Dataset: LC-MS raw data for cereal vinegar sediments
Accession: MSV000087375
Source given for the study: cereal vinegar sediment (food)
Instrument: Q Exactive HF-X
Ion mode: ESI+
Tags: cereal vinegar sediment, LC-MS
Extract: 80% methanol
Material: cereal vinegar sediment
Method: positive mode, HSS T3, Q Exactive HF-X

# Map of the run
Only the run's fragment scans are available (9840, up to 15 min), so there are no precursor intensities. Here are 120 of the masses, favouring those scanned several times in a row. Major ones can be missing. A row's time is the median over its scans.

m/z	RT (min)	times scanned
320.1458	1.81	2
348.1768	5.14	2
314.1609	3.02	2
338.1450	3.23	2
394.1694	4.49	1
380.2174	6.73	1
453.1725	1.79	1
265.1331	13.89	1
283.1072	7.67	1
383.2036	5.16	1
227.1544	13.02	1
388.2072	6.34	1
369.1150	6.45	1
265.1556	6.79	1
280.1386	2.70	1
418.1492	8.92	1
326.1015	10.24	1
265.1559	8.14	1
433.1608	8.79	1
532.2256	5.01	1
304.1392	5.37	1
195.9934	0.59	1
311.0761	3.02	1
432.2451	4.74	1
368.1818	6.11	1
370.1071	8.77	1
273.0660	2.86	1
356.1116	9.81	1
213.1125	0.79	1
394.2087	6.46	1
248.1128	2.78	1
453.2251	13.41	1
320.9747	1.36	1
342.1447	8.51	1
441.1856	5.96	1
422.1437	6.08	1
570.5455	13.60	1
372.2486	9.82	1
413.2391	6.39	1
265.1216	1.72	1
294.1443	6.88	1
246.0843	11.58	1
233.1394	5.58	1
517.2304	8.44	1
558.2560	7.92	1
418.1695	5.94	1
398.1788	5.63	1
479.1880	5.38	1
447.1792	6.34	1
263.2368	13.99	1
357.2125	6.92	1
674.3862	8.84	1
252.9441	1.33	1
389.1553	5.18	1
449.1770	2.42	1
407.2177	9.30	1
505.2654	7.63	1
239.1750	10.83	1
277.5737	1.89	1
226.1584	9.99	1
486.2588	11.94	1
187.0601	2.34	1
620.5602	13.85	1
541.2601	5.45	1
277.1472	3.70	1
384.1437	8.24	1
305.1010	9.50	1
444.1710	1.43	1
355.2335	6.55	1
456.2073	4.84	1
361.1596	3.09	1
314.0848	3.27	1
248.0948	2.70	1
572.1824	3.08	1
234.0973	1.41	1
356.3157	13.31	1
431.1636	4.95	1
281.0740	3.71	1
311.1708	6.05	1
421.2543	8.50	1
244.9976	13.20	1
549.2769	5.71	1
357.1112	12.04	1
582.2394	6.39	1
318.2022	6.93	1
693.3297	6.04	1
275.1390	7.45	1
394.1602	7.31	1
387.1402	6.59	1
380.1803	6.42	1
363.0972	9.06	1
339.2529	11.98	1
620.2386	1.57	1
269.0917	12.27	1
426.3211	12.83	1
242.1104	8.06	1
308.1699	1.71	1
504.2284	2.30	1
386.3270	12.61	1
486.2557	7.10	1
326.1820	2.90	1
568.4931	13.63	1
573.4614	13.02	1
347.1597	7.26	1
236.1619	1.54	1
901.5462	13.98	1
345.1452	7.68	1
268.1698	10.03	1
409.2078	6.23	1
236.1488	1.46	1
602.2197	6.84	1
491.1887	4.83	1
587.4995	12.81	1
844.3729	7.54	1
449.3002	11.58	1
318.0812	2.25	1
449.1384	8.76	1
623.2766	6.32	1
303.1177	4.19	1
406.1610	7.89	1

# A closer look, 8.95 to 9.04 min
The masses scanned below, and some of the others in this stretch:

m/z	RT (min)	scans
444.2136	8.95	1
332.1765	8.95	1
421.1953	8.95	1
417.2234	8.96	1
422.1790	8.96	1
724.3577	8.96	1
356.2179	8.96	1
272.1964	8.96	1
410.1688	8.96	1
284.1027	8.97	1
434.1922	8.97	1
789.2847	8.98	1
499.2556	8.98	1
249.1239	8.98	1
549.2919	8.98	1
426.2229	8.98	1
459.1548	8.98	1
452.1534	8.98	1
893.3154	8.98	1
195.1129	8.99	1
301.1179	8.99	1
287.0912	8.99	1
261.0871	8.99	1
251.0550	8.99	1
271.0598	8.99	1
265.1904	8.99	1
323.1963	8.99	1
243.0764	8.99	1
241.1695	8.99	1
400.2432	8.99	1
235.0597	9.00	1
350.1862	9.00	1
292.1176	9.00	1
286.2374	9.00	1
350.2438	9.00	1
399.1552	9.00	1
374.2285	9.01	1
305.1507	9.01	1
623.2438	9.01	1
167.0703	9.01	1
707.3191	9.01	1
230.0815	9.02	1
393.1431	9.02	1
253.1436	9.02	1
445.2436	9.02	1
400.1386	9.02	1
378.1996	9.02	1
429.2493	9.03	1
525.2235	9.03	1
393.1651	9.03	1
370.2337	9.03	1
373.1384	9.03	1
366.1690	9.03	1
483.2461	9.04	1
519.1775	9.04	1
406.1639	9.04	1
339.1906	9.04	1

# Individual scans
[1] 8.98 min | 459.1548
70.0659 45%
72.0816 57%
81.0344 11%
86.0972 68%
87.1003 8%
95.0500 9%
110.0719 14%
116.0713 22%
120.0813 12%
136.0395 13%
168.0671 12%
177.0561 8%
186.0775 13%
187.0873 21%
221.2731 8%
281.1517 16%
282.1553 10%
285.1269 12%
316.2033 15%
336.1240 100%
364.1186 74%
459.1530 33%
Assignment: Fragments with one fitting formula: 136.0395 C7H6NO2+, 120.0813 C8H10N+, 116.0713 C5H10NO2+, 110.0719 C5H8N3+, 95.0500 C6H7O+, 86.0972 C5H12N+, 81.0344 C5H5O+, 72.0816 C4H10N+, 70.0659 C4H8N+. Often a marker: 86.0972 (leucine or isoleucine immonium), 70.0659 (proline immonium); isomers are possible.

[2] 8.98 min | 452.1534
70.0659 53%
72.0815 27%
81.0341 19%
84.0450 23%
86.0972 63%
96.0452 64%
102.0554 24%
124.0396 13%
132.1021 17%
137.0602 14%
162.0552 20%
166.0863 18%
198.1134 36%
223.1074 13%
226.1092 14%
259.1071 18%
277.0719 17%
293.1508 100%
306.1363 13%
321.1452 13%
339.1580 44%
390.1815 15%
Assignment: Fragments with one fitting formula: 132.1021 C6H14NO2+, 124.0396 C6H6NO2+, 102.0554 C4H8NO2+, 96.0452 C5H6NO+, 86.0972 C5H12N+, 84.0450 C4H6NO+, 81.0341 C5H5O+, 72.0815 C4H10N+, 70.0659 C4H8N+. Often a marker: 86.0972 (leucine or isoleucine immonium), 84.0450 (glutamate or glutamine fragment), 70.0659 (proline immonium); isomers are possible.

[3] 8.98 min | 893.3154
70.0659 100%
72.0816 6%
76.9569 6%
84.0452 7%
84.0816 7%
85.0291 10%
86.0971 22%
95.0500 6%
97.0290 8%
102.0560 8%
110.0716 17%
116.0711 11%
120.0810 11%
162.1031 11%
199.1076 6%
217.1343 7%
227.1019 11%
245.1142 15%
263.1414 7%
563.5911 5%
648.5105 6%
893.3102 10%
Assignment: Fragments with one fitting formula: 162.1031 C9H12N3+, 120.0810 C8H10N+, 116.0711 C5H10NO2+, 110.0716 C5H8N3+, 102.0560 C4H8NO2+, 97.0290 C5H5O2+, 95.0500 C6H7O+, 86.0971 C5H12N+, 85.0291 C4H5O2+, 84.0816 C5H10N+, 84.0452 C4H6NO+, 72.0816 C4H10N+, 70.0659 C4H8N+. Often a marker: 110.0716 (histidine immonium), 86.0971 (leucine or isoleucine immonium), 70.0659 (proline immonium); isomers are possible.

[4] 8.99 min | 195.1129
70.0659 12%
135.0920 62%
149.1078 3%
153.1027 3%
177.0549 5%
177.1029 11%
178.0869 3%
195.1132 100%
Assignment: Composition C10H15N2O2+; not identified further. (p = 1.00).
Assigned peaks:
- m/z 195.1132 precursor
- m/z 178.0869 C10H12NO2+ loss of NH3
- m/z 177.1029 C10H13N2O+ loss of H2O
- m/z 153.1027 C8H13N2O+ loss of C2H2O
- m/z 149.1078 C9H13N2+ loss of CH2O2
- m/z 135.0920 C8H11N2+ loss of C2H4O2
- m/z 70.0659 C4H8N+

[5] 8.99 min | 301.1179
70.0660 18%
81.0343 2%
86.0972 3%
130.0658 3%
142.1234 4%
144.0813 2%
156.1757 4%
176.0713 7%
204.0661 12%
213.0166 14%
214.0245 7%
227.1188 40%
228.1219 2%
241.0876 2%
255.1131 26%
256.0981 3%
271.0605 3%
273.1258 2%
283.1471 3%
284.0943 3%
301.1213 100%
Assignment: Composition C16H17N2O4+; not identified further. (p = 1.00).
Assigned peaks:
- m/z 301.1213 precursor
- m/z 256.0981 C15H14NO3+ loss of CH3NO
- m/z 255.1131 C15H15N2O2+ loss of CH2O2
- m/z 241.0876 C15H13O3+ loss of CH4N2O
- m/z 227.1188 C14H15N2O+ loss of C2H2O3
- m/z 204.0661 C11H10NO3+ loss of C5H7NO
- m/z 176.0713 C10H10NO2+
- m/z 144.0813 C10H10N+
- m/z 130.0658 C9H8N+
- m/z 81.0343 C5H5O+
- m/z 70.0660 C4H8N+

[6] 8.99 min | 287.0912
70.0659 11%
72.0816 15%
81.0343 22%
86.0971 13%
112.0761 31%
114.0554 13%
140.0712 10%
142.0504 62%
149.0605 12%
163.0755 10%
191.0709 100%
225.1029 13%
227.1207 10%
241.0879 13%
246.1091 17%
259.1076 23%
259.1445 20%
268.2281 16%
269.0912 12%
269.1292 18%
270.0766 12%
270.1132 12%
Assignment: Precursor loses CH2O2 to 241.0879. Fragments with one fitting formula: 142.0504 C6H8NO3+, 140.0712 C7H10NO2+, 114.0554 C5H8NO2+, 112.0761 C6H10NO+, 86.0971 C5H12N+, 81.0343 C5H5O+, 72.0816 C4H10N+, 70.0659 C4H8N+.

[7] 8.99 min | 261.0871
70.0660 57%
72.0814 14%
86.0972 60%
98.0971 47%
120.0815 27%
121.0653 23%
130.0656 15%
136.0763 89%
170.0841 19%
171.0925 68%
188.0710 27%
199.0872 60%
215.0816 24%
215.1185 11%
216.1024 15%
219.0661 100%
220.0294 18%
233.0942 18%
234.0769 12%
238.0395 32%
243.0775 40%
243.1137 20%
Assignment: Composition C13H13N2O4+; not identified further. (p = 0.97).
Assigned peaks:
- m/z 243.0775 C13H11N2O3+ loss of H2O
- m/z 234.0769 C12H12NO4+ loss of HCN
- m/z 219.0661 C12H11O4+ loss of CH2N2
- m/z 215.0816 C12H11N2O2+ loss of CH2O2
- m/z 199.0872 C12H11N2O+ loss of CH2O3
- m/z 188.0710 C11H10NO2+ loss of C2H3NO2
- m/z 171.0925 C11H11N2+ loss of C2H2O4
- m/z 170.0841 C11H10N2+•
- m/z 136.0763 C8H10NO+
- m/z 130.0656 C9H8N+
- m/z 121.0653 C8H9O+
- m/z 120.0815 C8H10N+
- m/z 70.0660 C4H8N+

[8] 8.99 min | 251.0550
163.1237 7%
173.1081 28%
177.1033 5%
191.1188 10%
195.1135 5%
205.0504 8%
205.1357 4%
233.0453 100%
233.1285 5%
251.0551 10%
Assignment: C12H11O6+; most likely C12H10O6 as [M+H]+. No structure assigned. (p = 0.73).
Assigned peaks:
- m/z 251.0551 precursor
- m/z 233.0453 C12H9O5+ loss of H2O
- m/z 205.0504 C11H9O4+ loss of CH2O2

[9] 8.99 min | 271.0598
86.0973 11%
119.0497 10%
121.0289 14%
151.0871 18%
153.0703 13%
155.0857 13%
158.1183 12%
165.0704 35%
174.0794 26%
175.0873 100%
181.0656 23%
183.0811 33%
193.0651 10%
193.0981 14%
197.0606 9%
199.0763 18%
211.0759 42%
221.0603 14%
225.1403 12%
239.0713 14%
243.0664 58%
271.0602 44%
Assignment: Precursor loses CO to 243.0664. Fragments with one fitting formula: 151.0871 C8H11N2O+, 86.0973 C5H12N+.

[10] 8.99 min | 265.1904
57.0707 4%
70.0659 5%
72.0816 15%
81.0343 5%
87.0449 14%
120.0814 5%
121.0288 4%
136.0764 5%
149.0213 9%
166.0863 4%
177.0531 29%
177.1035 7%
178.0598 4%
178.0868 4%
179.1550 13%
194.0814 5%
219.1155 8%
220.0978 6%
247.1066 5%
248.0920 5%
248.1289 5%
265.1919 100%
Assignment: Fragments with one fitting formula: 136.0764 C8H10NO+, 120.0814 C8H10N+, 87.0449 C4H7O2+, 81.0343 C5H5O+, 72.0816 C4H10N+, 70.0659 C4H8N+. Often a marker: 136.0764 (tyrosine immonium), 120.0814 (phenylalanine immonium), 70.0659 (proline immonium); isomers are possible.

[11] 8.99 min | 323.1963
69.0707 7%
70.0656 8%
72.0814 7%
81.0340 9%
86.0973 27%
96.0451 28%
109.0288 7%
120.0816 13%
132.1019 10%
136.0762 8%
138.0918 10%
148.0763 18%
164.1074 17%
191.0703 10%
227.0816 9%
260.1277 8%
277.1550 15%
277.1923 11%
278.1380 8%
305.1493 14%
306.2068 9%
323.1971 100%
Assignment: Tentative composition C17H27N2O4+. (p = 0.81).
Assigned peaks:
- m/z 323.1971 precursor
- m/z 277.1923 C16H25N2O2+ loss of CH2O2
- m/z 277.1550 C15H21N2O3+ loss of C2H6O
- m/z 191.0703 C11H11O3+
- m/z 164.1074 C10H14NO+
- m/z 148.0763 C9H10NO+
- m/z 138.0918 C8H12NO+
- m/z 136.0762 C8H10NO+
- m/z 132.1019 C6H14NO2+
- m/z 120.0816 C8H10N+
- m/z 109.0288 C6H5O2+
- m/z 96.0451 C5H6NO+
- m/z 86.0973 C5H12N+
- m/z 81.0340 C5H5O+
- m/z 72.0814 C4H10N+
- m/z 70.0656 C4H8N+
- m/z 69.0707 C5H9+

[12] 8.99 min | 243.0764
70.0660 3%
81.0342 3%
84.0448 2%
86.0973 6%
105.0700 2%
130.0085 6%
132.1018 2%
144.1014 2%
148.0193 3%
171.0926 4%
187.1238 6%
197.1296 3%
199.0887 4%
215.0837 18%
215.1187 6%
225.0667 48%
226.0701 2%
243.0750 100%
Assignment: Precursor loses H2O to 225.0667, CO to 215.0837. Fragments with one fitting formula: 171.0926 C11H11N2+, 86.0973 C5H12N+, 81.0342 C5H5O+, 70.0660 C4H8N+.

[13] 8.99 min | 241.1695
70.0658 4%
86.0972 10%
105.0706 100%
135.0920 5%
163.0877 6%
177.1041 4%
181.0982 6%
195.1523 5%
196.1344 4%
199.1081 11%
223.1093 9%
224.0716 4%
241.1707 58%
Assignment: Tentative formulas, best first: C16H21N2+, score 0.50. The first would be C16H20N2 as [M+H]+. Under C16H21N2+: fragment formulas: 135.0920 C8H11N2+, 105.0706 C8H9+, 86.0972 C5H12N+, 70.0658 C4H8N+.

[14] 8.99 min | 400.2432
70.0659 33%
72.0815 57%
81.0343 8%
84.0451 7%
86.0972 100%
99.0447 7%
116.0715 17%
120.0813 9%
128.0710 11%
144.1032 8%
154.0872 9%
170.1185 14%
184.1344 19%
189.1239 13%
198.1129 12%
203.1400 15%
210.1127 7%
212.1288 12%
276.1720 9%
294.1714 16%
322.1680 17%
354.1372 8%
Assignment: Tentative composition C19H34N3O6+. (p = 0.56).
Assigned peaks:
- m/z 294.1714 C16H24NO4+
- m/z 212.1288 C11H18NO3+
- m/z 210.1127 C11H16NO3+
- m/z 203.1400 C9H19N2O3+
- m/z 198.1129 C10H16NO3+
- m/z 189.1239 C8H17N2O3+
- m/z 184.1344 C10H18NO2+
- m/z 170.1185 C9H16NO2+
- m/z 154.0872 C8H12NO2+
- m/z 144.1032 C7H14NO2+
- m/z 128.0710 C6H10NO2+
- m/z 120.0813 C8H10N+
- m/z 116.0715 C5H10NO2+
- m/z 99.0447 C5H7O2+
- m/z 86.0972 C5H12N+
- m/z 84.0451 C4H6NO+
- m/z 81.0343 C5H5O+
- m/z 72.0815 C4H10N+
- m/z 70.0659 C4H8N+

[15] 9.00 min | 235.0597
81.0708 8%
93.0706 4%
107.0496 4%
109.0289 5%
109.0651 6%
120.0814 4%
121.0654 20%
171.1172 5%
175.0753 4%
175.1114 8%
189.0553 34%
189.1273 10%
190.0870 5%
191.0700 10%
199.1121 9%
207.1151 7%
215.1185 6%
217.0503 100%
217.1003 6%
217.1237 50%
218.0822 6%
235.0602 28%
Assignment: C12H11O5+; most likely C12H10O5 as [M+H]+. No structure assigned. (p = 0.74).
Assigned peaks:
- m/z 235.0602 precursor
- m/z 217.0503 C12H9O4+ loss of H2O
- m/z 189.0553 C11H9O3+ loss of CH2O2
- m/z 121.0654 C8H9O+
- m/z 109.0289 C6H5O2+
- m/z 107.0496 C7H7O+

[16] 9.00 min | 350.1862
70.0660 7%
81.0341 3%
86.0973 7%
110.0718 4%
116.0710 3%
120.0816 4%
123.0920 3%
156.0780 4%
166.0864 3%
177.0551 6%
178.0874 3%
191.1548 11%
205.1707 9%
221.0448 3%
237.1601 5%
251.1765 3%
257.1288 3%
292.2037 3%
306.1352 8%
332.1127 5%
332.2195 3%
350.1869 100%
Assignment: Fragments with one fitting formula: 123.0920 C7H11N2+, 120.0816 C8H10N+, 116.0710 C5H10NO2+, 110.0718 C5H8N3+, 86.0973 C5H12N+, 81.0341 C5H5O+, 70.0660 C4H8N+. Often a marker: 120.0816 (phenylalanine immonium), 110.0718 (histidine immonium), 86.0973 (leucine or isoleucine immonium); isomers are possible.

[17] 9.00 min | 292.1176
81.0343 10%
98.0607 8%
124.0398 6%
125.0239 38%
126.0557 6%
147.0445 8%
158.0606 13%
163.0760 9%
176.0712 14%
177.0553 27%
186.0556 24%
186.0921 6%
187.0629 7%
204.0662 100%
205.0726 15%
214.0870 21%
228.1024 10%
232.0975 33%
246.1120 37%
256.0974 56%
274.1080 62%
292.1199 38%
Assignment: Composition C15H18NO5+; not identified further. (p = 1.00).
Assigned peaks:
- m/z 292.1199 precursor
- m/z 274.1080 C15H16NO4+ loss of H2O
- m/z 256.0974 C15H14NO3+ loss of 2 H2O
- m/z 232.0975 C13H14NO3+ loss of C2H4O2
- m/z 228.1024 C14H14NO2+ loss of CH2O2 + H2O
- m/z 214.0870 C13H12NO2+ loss of C2H6O3
- m/z 204.0662 C11H10NO3+ loss of C4H8O2
- m/z 186.0921 C12H12NO+
- m/z 186.0556 C11H8NO2+
- m/z 177.0553 C10H9O3+
- m/z 176.0712 C10H10NO2+
- m/z 163.0760 C10H11O2+
- m/z 158.0606 C10H8NO+
- m/z 147.0445 C9H7O2+
- m/z 126.0557 C6H8NO2+
- m/z 125.0239 C6H5O3+
- m/z 124.0398 C6H6NO2+
- m/z 98.0607 C5H8NO+
- m/z 81.0343 C5H5O+

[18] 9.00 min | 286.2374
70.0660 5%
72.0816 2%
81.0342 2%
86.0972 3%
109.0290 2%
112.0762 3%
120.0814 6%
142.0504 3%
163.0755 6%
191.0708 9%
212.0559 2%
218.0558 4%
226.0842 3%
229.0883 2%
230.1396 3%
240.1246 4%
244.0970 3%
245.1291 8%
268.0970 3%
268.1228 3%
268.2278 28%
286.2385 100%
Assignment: Precursor loses H2O to 268.2278. Fragments with one fitting formula: 112.0762 C6H10NO+, 86.0972 C5H12N+, 81.0342 C5H5O+, 72.0816 C4H10N+.

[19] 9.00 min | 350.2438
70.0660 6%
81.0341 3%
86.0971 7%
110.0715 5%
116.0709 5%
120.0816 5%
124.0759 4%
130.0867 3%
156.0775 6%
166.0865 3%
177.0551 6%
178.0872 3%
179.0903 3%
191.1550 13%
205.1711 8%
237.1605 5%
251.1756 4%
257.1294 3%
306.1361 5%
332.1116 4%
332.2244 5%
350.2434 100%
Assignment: Tentative formulas, best first: C19H32N3O3+, score 0.59. The first would be C19H31N3O3 as [M+H]+. Under C19H32N3O3+: assigned ions: 251.1756 C14H23N2O2+, 237.1605 C13H21N2O2+, 205.1711 C13H21N2+, 191.1550 C12H19N2+, 178.0872 C10H12NO2+, 177.0551 C10H9O3+, 166.0865 C9H12NO2+, 156.0775 C6H10N3O2+, 130.0867 C6H12NO2+, 124.0759 C7H10NO+, 120.0816 C8H10N+, 116.0709 C5H10NO2+, 110.0715 C5H8N3+, 86.0971 C5H12N+, 81.0341 C5H5O+, 70.0660 C4H8N+.

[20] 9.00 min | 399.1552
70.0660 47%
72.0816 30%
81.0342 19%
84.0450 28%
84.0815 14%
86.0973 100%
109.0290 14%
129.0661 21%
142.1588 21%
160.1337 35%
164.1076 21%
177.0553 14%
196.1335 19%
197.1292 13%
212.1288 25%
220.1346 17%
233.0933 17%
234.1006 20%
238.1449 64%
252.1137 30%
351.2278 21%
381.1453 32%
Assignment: Fragments with one fitting formula: 164.1076 C10H14NO+, 160.1337 C8H18NO2+, 129.0661 C5H9N2O2+, 109.0290 C6H5O2+, 86.0973 C5H12N+, 84.0815 C5H10N+, 84.0450 C4H6NO+, 81.0342 C5H5O+, 72.0816 C4H10N+. Often a marker: 86.0973 (leucine or isoleucine immonium), 84.0450 (glutamate or glutamine fragment); isomers are possible.

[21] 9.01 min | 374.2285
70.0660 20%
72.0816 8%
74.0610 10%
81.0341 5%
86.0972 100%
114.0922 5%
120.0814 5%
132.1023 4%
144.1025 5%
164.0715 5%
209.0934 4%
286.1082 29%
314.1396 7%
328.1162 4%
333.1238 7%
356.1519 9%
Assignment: C17H32N3O6+; most likely C17H31N3O6 as [M+H]+. No structure assigned. (p = 0.91).
Assigned peaks:
- m/z 164.0715 C9H10NO2+
- m/z 144.1025 C7H14NO2+
- m/z 132.1023 C6H14NO2+
- m/z 120.0814 C8H10N+
- m/z 114.0922 C6H12NO+
- m/z 86.0972 C5H12N+
- m/z 81.0341 C5H5O+
- m/z 74.0610 C3H8NO+
- m/z 72.0816 C4H10N+
- m/z 70.0660 C4H8N+

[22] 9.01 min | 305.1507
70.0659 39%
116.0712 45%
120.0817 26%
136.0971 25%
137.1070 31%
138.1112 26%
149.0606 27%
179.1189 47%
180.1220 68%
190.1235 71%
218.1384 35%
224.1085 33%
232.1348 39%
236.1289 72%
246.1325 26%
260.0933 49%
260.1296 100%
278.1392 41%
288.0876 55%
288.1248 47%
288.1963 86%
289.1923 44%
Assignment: Precursor loses NH3 to 288.1248, CH3NO to 260.1296, C2H7N to 260.0933. Fragments with one fitting formula: 136.0971 C5H14NO3+, 120.0817 C8H10N+, 116.0712 C5H10NO2+, 70.0659 C4H8N+. Often a marker: 120.0817 (phenylalanine immonium), 70.0659 (proline immonium); isomers are possible.

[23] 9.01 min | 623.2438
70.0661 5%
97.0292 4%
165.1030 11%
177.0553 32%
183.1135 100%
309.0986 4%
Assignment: Fragments with one fitting formula: 165.1030 C9H13N2O+. Tentative formulas, best first: C29H39N2O13+, score 0.26.

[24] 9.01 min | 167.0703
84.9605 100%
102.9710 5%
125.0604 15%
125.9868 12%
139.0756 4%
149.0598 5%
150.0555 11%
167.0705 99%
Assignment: C9H11O3+; most likely C9H10O3 as [M+H]+. No structure assigned.

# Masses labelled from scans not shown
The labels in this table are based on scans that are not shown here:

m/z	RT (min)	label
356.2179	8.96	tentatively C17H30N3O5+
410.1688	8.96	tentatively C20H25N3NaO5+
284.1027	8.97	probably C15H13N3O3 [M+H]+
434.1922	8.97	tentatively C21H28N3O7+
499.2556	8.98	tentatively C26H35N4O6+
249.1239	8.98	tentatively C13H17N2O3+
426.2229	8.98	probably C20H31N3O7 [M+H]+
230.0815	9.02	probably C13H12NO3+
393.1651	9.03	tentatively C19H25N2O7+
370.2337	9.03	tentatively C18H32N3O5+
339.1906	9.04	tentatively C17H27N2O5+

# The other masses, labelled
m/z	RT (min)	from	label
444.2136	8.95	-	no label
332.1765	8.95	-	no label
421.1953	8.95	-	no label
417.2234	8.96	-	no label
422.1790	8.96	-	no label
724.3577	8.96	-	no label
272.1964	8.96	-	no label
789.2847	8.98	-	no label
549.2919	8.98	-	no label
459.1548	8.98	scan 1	no label
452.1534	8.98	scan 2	no label
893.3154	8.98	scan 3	no label
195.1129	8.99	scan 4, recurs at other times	C10H15N2O2+ (perhaps background, or a peak's tail)
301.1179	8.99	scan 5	C16H17N2O4+
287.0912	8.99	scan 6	no label
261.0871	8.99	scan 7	C13H13N2O4+
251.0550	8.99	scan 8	probably C12H10O6 [M+H]+
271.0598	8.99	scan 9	no label
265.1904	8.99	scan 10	no label
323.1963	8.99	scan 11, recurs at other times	tentatively C17H27N2O4+ (perhaps background, or a peak's tail)
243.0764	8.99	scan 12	no label
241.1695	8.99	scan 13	no label
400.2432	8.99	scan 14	tentatively C19H34N3O6+
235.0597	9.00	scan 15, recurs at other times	probably C12H10O5 [M+H]+ (perhaps background, or a peak's tail)
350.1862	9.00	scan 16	no label
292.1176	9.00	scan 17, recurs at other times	C15H18NO5+ (perhaps background, or a peak's tail)
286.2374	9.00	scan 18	no label
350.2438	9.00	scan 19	no label
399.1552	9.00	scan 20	no label
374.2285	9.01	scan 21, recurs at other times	probably C17H31N3O6 [M+H]+ (perhaps background, or a peak's tail)
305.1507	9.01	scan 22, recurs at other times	no label (perhaps background, or a peak's tail)
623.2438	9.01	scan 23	no label
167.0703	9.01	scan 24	probably C9H10O3 [M+H]+
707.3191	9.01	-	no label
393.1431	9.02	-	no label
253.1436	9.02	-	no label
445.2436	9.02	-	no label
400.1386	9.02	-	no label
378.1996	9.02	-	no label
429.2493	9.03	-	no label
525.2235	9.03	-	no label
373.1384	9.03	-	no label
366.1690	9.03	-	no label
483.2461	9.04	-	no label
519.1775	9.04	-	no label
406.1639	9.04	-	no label